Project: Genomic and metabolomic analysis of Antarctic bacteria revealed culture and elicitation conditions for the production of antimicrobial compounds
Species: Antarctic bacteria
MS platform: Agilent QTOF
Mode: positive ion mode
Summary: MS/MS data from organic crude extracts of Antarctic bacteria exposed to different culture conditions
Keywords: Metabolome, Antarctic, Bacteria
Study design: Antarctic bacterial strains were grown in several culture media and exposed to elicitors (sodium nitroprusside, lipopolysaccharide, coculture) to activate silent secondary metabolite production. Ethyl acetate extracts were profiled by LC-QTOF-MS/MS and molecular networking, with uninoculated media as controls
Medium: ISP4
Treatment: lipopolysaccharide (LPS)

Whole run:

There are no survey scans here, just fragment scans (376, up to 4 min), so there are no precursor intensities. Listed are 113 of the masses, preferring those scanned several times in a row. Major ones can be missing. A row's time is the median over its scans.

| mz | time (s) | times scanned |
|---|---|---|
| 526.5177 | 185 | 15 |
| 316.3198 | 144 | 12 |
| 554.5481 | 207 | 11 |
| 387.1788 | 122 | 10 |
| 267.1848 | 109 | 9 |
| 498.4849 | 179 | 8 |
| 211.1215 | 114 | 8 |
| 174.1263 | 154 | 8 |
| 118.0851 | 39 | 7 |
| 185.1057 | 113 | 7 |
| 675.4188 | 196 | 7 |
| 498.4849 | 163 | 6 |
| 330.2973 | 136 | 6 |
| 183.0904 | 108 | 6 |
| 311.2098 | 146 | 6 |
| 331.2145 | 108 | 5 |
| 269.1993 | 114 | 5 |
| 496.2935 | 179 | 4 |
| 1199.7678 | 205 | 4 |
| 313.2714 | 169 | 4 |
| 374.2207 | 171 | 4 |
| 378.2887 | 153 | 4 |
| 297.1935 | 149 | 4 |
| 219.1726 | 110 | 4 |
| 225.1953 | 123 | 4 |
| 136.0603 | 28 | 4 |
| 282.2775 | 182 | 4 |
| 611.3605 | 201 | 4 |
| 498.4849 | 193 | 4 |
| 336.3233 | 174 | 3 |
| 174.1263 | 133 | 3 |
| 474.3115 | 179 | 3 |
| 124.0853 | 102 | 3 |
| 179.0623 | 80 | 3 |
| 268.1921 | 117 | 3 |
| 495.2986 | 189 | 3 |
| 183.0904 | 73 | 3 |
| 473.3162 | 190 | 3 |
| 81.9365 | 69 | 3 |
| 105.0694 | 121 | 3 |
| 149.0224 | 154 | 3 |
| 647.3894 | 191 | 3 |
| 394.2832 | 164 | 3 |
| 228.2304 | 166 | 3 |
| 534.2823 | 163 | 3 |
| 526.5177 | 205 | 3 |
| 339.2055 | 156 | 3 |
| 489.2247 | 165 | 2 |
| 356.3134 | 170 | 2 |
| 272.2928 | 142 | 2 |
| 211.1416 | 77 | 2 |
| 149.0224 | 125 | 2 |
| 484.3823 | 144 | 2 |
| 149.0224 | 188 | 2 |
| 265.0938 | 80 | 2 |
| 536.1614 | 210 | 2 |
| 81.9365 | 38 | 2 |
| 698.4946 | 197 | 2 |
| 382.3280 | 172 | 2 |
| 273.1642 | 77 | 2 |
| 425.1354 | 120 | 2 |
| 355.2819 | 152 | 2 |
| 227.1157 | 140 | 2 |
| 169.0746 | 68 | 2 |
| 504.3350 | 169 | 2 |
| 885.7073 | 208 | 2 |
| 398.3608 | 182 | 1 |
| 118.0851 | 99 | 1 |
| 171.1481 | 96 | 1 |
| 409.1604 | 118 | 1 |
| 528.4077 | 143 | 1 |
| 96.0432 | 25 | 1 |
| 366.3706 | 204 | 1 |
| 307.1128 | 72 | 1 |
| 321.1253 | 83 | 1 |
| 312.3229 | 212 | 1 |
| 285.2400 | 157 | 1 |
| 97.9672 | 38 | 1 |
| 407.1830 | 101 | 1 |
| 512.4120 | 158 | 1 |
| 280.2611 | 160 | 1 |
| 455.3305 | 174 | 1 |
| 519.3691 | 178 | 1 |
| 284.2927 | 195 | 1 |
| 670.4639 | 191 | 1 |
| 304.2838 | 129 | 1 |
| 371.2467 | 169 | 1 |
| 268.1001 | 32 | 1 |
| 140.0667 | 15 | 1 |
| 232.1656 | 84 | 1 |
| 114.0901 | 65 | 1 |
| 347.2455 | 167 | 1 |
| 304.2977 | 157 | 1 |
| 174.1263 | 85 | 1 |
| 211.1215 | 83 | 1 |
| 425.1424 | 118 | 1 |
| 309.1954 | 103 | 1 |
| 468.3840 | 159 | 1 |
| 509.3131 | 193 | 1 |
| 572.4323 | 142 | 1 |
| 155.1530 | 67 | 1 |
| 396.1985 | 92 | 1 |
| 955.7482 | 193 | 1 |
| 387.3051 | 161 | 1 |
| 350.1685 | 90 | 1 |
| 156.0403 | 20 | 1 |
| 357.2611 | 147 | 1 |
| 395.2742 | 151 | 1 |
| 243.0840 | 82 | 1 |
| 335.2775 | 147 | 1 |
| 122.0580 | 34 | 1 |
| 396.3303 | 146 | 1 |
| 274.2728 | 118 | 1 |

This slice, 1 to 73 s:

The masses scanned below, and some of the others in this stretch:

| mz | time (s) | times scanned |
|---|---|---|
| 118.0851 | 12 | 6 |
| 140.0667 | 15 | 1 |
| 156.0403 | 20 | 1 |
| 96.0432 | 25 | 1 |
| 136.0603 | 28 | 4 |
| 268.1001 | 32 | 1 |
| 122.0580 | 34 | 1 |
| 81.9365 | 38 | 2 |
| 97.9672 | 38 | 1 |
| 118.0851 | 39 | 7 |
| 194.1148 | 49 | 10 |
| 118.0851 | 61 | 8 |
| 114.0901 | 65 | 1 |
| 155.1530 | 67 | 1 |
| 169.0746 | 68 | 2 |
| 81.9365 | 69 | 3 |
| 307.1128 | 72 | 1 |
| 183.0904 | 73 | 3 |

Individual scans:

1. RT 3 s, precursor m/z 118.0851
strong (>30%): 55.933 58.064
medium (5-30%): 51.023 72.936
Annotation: Best ion formula, uncertain: C5H12NO2+.
Assigned peaks: 51.023 = C4H3+ | 58.064 = C3H8N+ loss of C2H4O2

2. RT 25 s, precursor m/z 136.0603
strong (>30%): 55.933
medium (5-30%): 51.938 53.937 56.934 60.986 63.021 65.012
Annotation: Best ion formula, uncertain: C5H6N5+. Much of the strong signal is not assigned to this ion.

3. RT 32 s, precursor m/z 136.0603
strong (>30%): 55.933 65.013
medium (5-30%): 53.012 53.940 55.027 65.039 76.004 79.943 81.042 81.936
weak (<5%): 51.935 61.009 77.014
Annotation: Best ion formula, uncertain: C5H6N5+. A better scan would help confirm this. Much of the strong signal is not assigned to this ion.

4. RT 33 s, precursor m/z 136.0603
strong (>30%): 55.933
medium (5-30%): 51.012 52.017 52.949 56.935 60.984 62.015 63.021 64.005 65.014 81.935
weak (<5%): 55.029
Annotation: Best ion formula, uncertain: C5H6N5+. Much of the strong signal is not assigned to this ion.

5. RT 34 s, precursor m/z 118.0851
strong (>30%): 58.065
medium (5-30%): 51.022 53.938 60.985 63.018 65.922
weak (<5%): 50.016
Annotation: The ion is C5H12NO2+. A better scan would help confirm this.
Assigned peaks: 51.022 = C4H3+ | 58.065 = C3H8N+ loss of C2H4O2

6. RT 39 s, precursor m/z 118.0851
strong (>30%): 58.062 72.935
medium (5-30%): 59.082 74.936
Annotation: Best ion formula, uncertain: C5H12NO2+. Much of the strong signal is not assigned to this ion.

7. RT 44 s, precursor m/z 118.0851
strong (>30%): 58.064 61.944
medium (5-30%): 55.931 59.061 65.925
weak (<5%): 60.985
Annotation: The ion is C5H12NO2+. A better scan would help confirm this.
Assigned peaks: 58.064 = C3H8N+ loss of C2H4O2

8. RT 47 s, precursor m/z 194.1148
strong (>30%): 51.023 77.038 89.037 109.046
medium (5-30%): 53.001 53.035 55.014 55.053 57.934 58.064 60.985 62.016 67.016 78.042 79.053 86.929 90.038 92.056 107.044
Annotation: The ion is C11H16NO2+. A better scan would help confirm this.
Assigned peaks: 51.023 = C4H3+ loss of C7H13NO2 | 53.001 = C3HO+ loss of C8H15NO | 55.053 = C4H7+ loss of C7H9NO2 | 58.064 = C3H8N+ loss of C8H8O2 | 67.016 = C4H3O+ loss of C7H13NO | 77.038 = C6H5+ loss of C5H11NO2 | 79.053 = C6H7+ loss of C5H9NO2 | 89.037 = C7H5+ loss of C4H11NO2

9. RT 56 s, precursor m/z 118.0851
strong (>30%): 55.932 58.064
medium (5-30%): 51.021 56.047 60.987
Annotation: Best ion formula, uncertain: C5H12NO2+.
Assigned peaks: 51.021 = C4H3+ | 58.064 = C3H8N+ loss of C2H4O2

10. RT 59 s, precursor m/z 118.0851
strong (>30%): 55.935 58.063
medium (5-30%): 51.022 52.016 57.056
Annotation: The ion is C5H12NO2+. A better scan would help confirm this. Much of the strong signal is not assigned to this ion.

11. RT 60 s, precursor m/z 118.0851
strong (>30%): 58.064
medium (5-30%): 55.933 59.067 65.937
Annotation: Best ion formula, uncertain: C5H12NO2+.
Assigned peaks: 58.064 = C3H8N+ loss of C2H4O2

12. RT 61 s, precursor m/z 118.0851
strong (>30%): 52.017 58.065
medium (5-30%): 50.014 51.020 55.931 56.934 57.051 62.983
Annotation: Best ion formula, uncertain: C5H12NO2+. Likely class: Carboxylic acids and derivatives.
Assigned peaks: 52.017 = C3H2N+ | 58.065 = C3H8N+ loss of C2H4O2

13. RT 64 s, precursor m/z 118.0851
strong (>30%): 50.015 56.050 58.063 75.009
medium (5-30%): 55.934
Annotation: Best ion formula, uncertain: C5H12NO2+.
Assigned peaks: 56.050 = C3H6N+ loss of C2H6O2 | 58.063 = C3H8N+ loss of C2H4O2

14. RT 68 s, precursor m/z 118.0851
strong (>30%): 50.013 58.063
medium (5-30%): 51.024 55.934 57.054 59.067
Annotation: The ion is C5H12NO2+. A better scan would help confirm this.
Assigned peaks: 58.063 = C3H8N+ loss of C2H4O2

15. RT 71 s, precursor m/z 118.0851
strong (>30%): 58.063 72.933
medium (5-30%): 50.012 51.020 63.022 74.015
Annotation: The ion is C5H12NO2+. A better scan would help confirm this.
Assigned peaks: 58.063 = C3H8N+ loss of C2H4O2

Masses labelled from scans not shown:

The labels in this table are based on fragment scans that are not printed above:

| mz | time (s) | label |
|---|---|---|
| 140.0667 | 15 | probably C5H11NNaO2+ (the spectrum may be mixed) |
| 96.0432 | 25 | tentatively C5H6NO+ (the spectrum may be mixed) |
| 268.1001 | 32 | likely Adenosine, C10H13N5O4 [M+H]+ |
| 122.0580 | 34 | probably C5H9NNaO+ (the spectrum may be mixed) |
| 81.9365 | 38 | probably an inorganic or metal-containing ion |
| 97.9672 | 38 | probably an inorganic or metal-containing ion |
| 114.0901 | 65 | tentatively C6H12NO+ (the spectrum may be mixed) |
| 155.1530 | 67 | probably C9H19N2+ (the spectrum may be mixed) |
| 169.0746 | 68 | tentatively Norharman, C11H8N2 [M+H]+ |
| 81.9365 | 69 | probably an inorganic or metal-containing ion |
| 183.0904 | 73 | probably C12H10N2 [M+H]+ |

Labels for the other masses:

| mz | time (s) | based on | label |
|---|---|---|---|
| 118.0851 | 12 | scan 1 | tentatively C5H12NO2+ |
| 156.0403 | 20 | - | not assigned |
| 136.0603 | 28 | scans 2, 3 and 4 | tentatively C5H6N5+ (the spectrum may be mixed) |
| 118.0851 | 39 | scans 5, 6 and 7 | probably C5H12NO2+ |
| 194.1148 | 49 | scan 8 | probably C11H16NO2+ |
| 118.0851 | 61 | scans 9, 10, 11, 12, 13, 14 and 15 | tentatively C5H12NO2+ |
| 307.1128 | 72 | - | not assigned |